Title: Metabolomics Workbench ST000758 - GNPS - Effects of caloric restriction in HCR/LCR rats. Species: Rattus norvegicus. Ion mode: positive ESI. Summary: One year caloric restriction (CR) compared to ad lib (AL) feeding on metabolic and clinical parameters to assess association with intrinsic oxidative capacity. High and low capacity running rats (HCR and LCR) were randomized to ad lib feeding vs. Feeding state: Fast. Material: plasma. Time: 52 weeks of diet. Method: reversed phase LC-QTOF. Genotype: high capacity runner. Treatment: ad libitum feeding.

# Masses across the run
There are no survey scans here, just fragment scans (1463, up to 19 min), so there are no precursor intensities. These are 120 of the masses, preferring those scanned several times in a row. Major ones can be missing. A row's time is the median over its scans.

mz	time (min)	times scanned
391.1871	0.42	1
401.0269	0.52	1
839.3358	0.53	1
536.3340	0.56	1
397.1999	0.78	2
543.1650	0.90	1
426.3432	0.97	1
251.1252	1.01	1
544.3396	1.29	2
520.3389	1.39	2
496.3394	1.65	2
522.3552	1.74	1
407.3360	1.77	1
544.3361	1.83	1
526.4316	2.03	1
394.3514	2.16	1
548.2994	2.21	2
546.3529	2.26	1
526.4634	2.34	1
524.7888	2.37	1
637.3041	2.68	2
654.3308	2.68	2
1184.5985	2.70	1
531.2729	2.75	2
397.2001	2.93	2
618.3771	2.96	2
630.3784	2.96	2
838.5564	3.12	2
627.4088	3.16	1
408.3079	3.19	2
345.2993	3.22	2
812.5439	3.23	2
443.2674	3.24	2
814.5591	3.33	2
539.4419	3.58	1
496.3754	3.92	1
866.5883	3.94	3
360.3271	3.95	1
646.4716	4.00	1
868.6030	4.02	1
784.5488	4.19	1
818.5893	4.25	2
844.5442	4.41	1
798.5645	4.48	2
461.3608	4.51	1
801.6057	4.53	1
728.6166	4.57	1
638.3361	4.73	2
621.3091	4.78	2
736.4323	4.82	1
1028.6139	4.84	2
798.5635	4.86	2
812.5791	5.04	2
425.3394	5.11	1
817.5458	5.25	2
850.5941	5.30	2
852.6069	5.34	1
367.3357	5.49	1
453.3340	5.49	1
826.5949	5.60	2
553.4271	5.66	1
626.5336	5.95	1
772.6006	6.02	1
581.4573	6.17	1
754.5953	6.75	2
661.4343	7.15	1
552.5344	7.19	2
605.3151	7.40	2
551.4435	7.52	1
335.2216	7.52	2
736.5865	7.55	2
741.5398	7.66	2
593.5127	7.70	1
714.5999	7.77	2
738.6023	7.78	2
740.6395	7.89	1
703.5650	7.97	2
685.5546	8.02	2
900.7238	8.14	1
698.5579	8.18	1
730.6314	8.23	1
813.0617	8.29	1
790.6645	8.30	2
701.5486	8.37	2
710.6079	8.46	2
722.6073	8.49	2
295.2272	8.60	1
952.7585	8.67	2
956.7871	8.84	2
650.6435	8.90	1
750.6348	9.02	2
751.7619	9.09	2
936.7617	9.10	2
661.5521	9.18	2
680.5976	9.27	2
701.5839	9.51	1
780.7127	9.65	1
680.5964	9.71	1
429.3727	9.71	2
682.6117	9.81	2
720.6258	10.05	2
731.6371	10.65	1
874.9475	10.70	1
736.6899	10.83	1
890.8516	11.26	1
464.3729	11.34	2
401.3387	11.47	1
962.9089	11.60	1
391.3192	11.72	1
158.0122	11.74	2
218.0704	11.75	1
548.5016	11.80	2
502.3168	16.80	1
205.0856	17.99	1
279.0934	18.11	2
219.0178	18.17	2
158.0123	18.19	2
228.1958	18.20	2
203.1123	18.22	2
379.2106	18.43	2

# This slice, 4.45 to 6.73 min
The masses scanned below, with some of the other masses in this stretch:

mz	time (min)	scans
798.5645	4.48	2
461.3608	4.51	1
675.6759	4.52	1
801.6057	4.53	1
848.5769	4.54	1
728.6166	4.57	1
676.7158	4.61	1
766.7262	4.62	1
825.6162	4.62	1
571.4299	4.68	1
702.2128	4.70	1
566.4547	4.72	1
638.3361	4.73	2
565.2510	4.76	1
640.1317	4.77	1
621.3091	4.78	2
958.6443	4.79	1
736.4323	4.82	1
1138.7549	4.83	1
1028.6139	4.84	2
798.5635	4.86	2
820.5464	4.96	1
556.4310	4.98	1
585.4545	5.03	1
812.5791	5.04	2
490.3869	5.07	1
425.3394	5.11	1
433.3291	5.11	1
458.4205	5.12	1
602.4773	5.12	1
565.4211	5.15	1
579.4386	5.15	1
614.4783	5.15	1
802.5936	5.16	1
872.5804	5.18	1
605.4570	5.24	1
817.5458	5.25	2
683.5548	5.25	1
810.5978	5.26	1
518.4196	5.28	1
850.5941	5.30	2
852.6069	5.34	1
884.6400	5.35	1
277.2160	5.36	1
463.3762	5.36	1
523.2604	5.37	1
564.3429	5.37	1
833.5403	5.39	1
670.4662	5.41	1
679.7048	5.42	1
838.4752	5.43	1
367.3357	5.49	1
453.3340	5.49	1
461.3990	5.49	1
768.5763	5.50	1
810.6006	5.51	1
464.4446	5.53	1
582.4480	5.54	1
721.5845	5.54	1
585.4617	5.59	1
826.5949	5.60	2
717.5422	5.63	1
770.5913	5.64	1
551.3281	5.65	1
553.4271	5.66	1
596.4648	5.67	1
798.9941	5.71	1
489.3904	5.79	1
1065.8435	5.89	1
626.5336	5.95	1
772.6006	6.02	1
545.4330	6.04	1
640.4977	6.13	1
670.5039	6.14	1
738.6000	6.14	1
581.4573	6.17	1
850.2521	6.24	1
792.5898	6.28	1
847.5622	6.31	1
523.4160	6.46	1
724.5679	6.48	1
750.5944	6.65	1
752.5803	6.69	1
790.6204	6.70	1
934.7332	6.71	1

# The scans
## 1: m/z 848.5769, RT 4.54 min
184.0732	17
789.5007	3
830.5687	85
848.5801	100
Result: Likely the lipid PC 40:7;O (C48H82NO9P, [M+H]+). A better scan would help confirm this. Confidence 0.79.
Fragment ions:
  184.0732: C5H15NO4P+
  830.5687: C48H81NO8P+ loss of H2O
  848.5801: precursor

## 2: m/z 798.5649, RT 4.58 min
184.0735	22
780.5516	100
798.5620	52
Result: Likely formula C44H80NO9P ([M+H]+, ion C44H81NO9P+). Confidence 0.83. Class: Glycerophospholipids.
Fragment ions:
  184.0735: C5H15NO4P+
  780.5516: C44H79NO8P+ loss of H2O
  798.5620: precursor

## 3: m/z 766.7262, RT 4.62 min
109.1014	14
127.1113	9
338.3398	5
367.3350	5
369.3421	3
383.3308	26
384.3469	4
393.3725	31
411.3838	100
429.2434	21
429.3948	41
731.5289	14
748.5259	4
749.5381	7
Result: Best ion formula, uncertain: C48H96NO5+.
Fragment ions:
  109.1014: C8H13+
  127.1113: C8H15O+
  338.3398: C22H44NO+
  367.3350: C27H43+
  383.3308: C27H43O+
  384.3469: C23H46NO3+
  393.3725: C26H49O2+
  411.3838: C26H51O3+
  429.3948: C26H53O4+

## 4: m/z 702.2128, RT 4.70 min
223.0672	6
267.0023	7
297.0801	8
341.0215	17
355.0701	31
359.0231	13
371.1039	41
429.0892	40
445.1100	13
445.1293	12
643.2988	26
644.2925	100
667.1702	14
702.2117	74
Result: Likely siloxane background ion. Confidence 0.95.

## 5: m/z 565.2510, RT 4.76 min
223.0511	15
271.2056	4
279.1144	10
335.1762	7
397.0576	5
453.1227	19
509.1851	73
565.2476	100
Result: Best ion formula, uncertain: C29H43O7P2+. Confidence 0.58.
Fragment ions:
  271.2056: C19H27O+
  279.1144: C15H20O3P+
  397.0576: C17H19O7P2+
  453.1227: C21H27O7P2+
  509.1851: C25H35O7P2+ loss of C4H8
  565.2476: precursor

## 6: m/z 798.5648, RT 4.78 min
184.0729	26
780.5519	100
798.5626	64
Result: Likely formula C44H80NO9P ([M+H]+, ion C44H81NO9P+). Confidence 0.89. Class: Glycerophospholipids.
Fragment ions:
  184.0729: C5H15NO4P+
  780.5519: C44H79NO8P+ loss of H2O
  798.5626: precursor

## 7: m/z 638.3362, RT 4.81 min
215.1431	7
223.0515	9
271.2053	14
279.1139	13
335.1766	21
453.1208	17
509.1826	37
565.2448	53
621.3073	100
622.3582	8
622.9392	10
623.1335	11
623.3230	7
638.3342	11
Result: Best ion formula, uncertain: C33H54NO7P2+. Confidence 0.59.
Ranked candidates for C33H50O7P2 [M+NH4]+:
  CC(C)(C)c1ccc(OP2OCC3(CO2)COP(=O)(Oc2ccc(C(C)(C)C)cc2C(C)(C)C)OC3)c(C(C)(C)C)c1, p=0.38
  something else, p=0.62
Fragment ions:
  215.1431: C15H19O+
  223.0515: C11H12O3P+
  271.2053: C19H27O+
  453.1208: C21H27O7P2+
  509.1826: C25H35O7P2+
  565.2448: C29H43O7P2+ loss of C4H11N
  621.3073: C33H51O7P2+ loss of NH3
  638.3342: precursor

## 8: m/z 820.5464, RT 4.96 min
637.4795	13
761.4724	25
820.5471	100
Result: Likely formula C44H80NO9P ([M+Na]+, ion C44H80NNaO9P+). Confidence 0.92. Class: Glycerophospholipids.
Fragment ions:
  761.4724: C41H71NaO9P+ loss of C3H9N
  820.5471: precursor

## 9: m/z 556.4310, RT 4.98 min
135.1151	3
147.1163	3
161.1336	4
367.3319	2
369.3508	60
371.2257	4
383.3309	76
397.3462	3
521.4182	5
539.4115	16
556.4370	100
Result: Best ion formula, uncertain: C35H58NO4+. A better scan would help confirm this. Confidence 0.60.
Fragment ions:
  147.1163: C11H15+
  161.1336: C12H17+
  369.3508: C27H45+
  383.3309: C27H43O+
  397.3462: C28H45O+
  539.4115: C35H55O4+ loss of NH3
  556.4370: precursor

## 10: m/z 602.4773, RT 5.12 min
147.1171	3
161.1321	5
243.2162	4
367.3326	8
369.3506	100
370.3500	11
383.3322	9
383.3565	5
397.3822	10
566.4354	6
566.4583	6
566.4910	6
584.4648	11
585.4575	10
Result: Best ion formula, uncertain: C37H64NO5+. Confidence 0.66.
Fragment ions:
  161.1321: C12H17+
  369.3506: C27H45+
  383.3322: C27H43O+
  397.3822: C29H49+
  566.4583: C37H60NO3+ loss of 2 H2O
  584.4648: C37H62NO4+ loss of H2O

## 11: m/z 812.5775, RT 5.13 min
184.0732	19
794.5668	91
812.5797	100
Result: Likely formula C45H82NO9P ([M+H]+, ion C45H83NO9P+). Confidence 0.81. Class: Glycerophospholipids. A better scan would help confirm this.
Fragment ions:
  184.0732: C5H15NO4P+
  794.5668: C45H81NO8P+ loss of H2O
  812.5797: precursor

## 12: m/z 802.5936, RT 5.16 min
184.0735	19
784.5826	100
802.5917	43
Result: Tentatively the lipid PC 36:2;O (C44H84NO9P, [M+H]+). Confidence 0.76.
Fragment ions:
  184.0735: C5H15NO4P+
  784.5826: C44H83NO8P+ loss of H2O
  802.5917: precursor

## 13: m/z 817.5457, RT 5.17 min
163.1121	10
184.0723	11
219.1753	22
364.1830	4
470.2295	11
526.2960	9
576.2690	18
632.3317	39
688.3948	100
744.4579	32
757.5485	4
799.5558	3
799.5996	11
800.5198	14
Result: Best ion formula, uncertain: C48H73N4O7+. Confidence 0.72. Class: Benzene and substituted derivatives. A better scan would help confirm this.
Fragment ions:
  163.1121: C11H15O+
  219.1753: C15H23O+
  470.2295: C25H32N3O6+
  526.2960: C34H40NO4+
  576.2690: C32H38N3O7+
  632.3317: C36H46N3O7+
  688.3948: C40H54N3O7+
  744.4579: C44H62N3O7+ loss of C4H11N
  800.5198: C48H70N3O7+ loss of NH3

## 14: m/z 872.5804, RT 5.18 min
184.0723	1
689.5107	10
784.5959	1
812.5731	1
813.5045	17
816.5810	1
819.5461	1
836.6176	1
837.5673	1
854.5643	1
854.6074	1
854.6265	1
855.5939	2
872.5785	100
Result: Likely the lipid PC 40:6;O (C48H84NO9P, [M+Na]+). Confidence 0.80.
Fragment ions:
  813.5045: C45H75NaO9P+ loss of C3H9N
  819.5461: C45H81NaO9P+ loss of C3H3N
  854.5643: C48H82NNaO8P+ loss of H2O
  872.5785: precursor

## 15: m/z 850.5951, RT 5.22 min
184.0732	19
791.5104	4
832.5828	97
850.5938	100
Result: Likely the lipid PC 40:6;O (C48H84NO9P, [M+H]+). Confidence 0.86.
Fragment ions:
  184.0732: C5H15NO4P+
  832.5828: C48H83NO8P+ loss of H2O
  850.5938: precursor

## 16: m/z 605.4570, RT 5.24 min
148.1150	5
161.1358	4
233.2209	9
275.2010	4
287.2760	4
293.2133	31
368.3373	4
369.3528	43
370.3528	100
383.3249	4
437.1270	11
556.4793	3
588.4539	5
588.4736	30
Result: Best ion formula, uncertain: C40H61O4+. A better scan would help confirm this.

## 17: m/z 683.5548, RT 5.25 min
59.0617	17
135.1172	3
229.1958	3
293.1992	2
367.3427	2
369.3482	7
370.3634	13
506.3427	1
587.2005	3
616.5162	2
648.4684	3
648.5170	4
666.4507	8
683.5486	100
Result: Mass differences fit H2O + NH3 to 648.5170. Fragments with one fitting formula: 135.1172 C10H15+.

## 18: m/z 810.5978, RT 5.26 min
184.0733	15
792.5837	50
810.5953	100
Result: Best ion formula, uncertain: C46H85NO8P+.

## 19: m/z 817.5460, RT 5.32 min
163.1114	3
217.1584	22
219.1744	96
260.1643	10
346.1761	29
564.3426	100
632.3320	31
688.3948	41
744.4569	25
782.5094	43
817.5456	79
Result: Likely formula C48H69N3O7 ([M+NH4]+, ion C48H73N4O7+). Confidence 0.74. Class: Benzene and substituted derivatives.
Ranked candidates for C48H69N3O7 [M+NH4]+:
  CC(C)(C)c1cc(Cn2c(=O)n(Cc3cc(C(C)(C)C)c(O)c(C(C)(C)C)c3)c(=O)n(C(O)c3cc(C(C)(C)C)c(O)c(C(C)(C)C)c3)c2=O)cc(C(C)(C)C)c1O (in silico), p=0.12
  CC(C)(C)c1cc(Cn2c(=O)n(Cc3cc(C(C)(C)C)c(O)c(C(C)(C)C)c3)c(=O)n(Cc3cc(C(C)(C)C)c(O)c(C(C)(C)CO)c3)c2=O)cc(C(C)(C)C)c1O (in silico), p=0.04
  something else, p=0.84
Fragment ions:
  217.1584: C15H21O+
  219.1744: C15H23O+
  260.1643: C16H22NO2+
  346.1761: C18H24N3O4+
  564.3426: C33H46N3O5+
  632.3320: C36H46N3O7+
  688.3948: C40H54N3O7+
  744.4569: C44H62N3O7+ loss of C4H11N
  782.5094: C48H68N3O6+ loss of H2O + NH3
  817.5456: precursor

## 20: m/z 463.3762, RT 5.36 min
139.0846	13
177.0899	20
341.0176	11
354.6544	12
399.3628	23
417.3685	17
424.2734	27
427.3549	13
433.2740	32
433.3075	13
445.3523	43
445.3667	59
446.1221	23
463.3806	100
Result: Best ion formula, uncertain: C29H51O4+.

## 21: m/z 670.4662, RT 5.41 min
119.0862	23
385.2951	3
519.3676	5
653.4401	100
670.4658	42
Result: Likely formula C40H60O7 ([M+NH4]+, ion C40H64NO7+). Confidence 0.79.
Fragment ions:
  119.0862: C9H11+
  519.3676: C31H51O6+
  653.4401: C40H61O7+ loss of NH3
  670.4658: precursor

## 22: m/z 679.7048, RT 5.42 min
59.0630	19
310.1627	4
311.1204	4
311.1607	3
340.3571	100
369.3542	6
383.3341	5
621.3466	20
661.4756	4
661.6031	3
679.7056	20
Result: Possibly a dimer of the ion at 340.3571. Ranked ion formulas (unconfirmed): C44H91N2O2+ 0.17.

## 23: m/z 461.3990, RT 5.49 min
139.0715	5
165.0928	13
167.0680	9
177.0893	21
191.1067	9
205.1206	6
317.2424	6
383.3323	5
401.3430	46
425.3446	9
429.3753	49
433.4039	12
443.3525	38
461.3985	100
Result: Best ion formula, uncertain: C30H53O3+. A better scan would help confirm this. Confidence 0.78.
Fragment ions:
  191.1067: C12H15O2+
  383.3323: C27H43O+
  401.3430: C27H45O2+ loss of C3H8O
  429.3753: C29H49O2+ loss of CH4O
  433.4039: C29H53O2+ loss of CO
  461.3985: precursor

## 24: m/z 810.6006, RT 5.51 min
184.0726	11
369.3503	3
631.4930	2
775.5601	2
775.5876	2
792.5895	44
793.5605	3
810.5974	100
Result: Best ion formula, uncertain: C46H85NO8P+. Confidence 0.66. Class: Glycerophospholipids.
Fragment ions:
  184.0726: C5H15NO4P+
  369.3503: C27H45+
  775.5601: C46H80O7P+ loss of H2O + NH3
  792.5895: C46H83NO7P+ loss of H2O
  810.5974: precursor

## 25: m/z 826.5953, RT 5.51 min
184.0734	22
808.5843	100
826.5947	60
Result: Likely formula C46H84NO9P ([M+H]+, ion C46H85NO9P+). Confidence 0.84. Class: Glycerophospholipids.
Fragment ions:
  184.0734: C5H15NO4P+
  808.5843: C46H83NO8P+ loss of H2O
  826.5947: precursor

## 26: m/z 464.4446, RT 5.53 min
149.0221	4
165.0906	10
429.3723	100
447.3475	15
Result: Composition C30H58NO2+; not identified further. This ion alone may not settle the call. Some main peaks are unassigned, so the spectrum may be mixed.

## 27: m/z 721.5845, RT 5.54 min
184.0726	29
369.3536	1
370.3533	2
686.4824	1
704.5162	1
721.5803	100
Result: Best ion formula, uncertain: C39H82N2O7P+. Confidence 0.63.
Fragment ions:
  184.0726: C5H15NO4P+
  721.5803: precursor

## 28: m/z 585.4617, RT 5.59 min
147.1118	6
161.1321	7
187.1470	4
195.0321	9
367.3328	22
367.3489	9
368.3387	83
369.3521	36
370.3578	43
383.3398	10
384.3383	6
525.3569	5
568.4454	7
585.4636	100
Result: Fragments with one fitting formula: 161.1321 C12H17+, 147.1118 C6H15N2O2+. Ranked ion formulas (unconfirmed): C36H61N2O4+ 0.18.

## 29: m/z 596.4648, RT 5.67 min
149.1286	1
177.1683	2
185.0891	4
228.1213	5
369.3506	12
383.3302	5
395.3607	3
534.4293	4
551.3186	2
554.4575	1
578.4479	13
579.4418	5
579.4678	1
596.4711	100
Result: Mass differences fit NH3 to 579.4418, C2H2O to 554.4575.

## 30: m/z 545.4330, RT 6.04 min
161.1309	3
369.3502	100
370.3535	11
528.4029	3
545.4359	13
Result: Ranked ion formulas (unconfirmed): C30H61N2O4S+ 0.55; C33H57N2O4+ 0.25.

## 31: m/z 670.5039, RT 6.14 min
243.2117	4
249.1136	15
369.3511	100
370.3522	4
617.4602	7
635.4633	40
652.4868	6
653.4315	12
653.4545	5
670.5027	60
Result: Best ion formula, uncertain: C41H68NO6+. Confidence 0.61.
Fragment ions:
  243.2117: C18H27+
  249.1136: C14H17O4+
  369.3511: C27H45+
  617.4602: C41H61O4+ loss of 2 H2O + NH3
  635.4633: C41H63O5+ loss of H2O + NH3
  670.5027: precursor

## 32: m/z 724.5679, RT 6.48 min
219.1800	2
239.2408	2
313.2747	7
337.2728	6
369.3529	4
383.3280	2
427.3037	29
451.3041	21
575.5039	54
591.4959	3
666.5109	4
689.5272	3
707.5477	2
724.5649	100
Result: Ranked ion formulas (unconfirmed): C42H78NO8+ 0.39.

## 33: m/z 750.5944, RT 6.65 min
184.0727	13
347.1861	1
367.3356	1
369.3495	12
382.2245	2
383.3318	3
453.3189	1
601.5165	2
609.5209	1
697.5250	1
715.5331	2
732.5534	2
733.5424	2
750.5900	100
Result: Ranked ion formulas (unconfirmed): C41H85NO8P+ 0.13.

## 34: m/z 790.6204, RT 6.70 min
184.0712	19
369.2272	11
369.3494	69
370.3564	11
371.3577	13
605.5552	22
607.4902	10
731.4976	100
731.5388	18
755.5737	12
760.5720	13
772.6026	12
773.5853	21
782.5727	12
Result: Best ion formula, uncertain: C47H84NO8+. The call may need more than this one scan.

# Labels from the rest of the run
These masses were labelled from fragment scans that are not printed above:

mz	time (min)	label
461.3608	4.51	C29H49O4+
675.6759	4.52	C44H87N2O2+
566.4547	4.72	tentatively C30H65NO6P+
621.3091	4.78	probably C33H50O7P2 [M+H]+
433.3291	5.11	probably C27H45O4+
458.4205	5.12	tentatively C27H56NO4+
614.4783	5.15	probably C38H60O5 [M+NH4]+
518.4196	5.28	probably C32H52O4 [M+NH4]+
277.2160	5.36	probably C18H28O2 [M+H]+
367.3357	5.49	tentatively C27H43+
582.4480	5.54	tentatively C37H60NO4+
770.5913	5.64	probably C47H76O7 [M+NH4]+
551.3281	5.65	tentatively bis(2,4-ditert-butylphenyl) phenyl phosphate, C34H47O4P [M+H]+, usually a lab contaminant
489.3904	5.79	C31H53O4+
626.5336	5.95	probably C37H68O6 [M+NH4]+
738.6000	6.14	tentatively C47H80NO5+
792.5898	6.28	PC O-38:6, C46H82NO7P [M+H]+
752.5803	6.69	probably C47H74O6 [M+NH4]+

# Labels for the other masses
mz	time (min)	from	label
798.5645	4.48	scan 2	probably C44H80NO9P [M+H]+
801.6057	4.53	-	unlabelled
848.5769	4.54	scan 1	likely PC 40:7;O, C48H82NO9P [M+H]+
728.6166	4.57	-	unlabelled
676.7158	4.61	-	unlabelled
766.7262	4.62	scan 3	tentatively C48H96NO5+
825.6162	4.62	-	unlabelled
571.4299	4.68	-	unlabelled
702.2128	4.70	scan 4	probably a siloxane background ion
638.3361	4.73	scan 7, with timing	probably [M+NH4]+ of the molecule that gives 621.3091 (C33H50O7P2)
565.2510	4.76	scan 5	tentatively C29H43O7P2+
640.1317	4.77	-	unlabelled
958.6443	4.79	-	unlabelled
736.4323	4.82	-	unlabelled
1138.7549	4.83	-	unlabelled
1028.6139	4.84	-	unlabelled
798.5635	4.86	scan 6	probably C44H80NO9P [M+H]+
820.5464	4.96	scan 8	probably C44H80NO9P [M+Na]+
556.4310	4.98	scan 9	tentatively C35H58NO4+
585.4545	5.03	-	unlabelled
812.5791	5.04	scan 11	probably C45H82NO9P [M+H]+
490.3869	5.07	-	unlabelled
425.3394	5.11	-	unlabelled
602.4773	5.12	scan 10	tentatively C37H64NO5+
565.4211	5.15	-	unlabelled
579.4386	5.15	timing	probably [M+H-H2O]+ of the molecule that gives 614.4783 (C38H60O5)
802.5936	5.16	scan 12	tentatively PC 36:2;O, C44H84NO9P [M+H]+
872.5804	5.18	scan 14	likely PC 40:6;O, C48H84NO9P [M+Na]+
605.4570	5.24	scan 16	tentatively C40H61O4+
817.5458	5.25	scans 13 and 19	probably C48H69N3O7 [M+NH4]+
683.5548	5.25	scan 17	unlabelled
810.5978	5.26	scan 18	tentatively C46H85NO8P+
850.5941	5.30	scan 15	likely PC 40:6;O, C48H84NO9P [M+H]+
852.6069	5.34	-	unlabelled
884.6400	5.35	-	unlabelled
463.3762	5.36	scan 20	tentatively C29H51O4+
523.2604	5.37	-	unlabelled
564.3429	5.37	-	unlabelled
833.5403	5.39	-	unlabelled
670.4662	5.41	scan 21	probably C40H60O7 [M+NH4]+
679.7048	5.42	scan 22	unlabelled
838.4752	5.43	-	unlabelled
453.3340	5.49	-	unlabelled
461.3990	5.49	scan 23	tentatively C30H53O3+
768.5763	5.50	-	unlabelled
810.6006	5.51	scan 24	tentatively C46H85NO8P+
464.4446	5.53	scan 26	probably C30H58NO2+ (the spectrum may be mixed)
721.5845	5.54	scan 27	tentatively C39H82N2O7P+
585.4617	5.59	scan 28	unlabelled
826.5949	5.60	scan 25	probably C46H84NO9P [M+H]+
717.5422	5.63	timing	probably [M+H-2H2O]+ of the molecule that gives 770.5913 (C47H76O7)
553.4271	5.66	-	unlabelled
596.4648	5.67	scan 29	unlabelled
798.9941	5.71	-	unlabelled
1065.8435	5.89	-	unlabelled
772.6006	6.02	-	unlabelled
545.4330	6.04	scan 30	unlabelled
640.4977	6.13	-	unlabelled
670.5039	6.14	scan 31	tentatively C41H68NO6+
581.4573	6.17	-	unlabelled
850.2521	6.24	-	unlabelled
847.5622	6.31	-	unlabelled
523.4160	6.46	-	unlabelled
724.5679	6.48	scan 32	unlabelled
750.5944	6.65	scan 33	unlabelled
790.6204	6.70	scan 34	tentatively C47H84NO8+
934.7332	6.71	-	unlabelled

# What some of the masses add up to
- At 4.78 min, 2 masses probably come from one molecule, C33H50O7P2: 621.3091 [M+H]+ and 638.3361 [M+NH4]+.
- At 5.15 min, 2 masses probably come from one molecule, C38H60O5: 614.4783 [M+NH4]+ and 579.4386 [M+H-H2O]+.
- At 5.64 min, 2 masses probably come from one molecule, C47H76O7: 770.5913 [M+NH4]+ and 717.5422 [M+H-2H2O]+.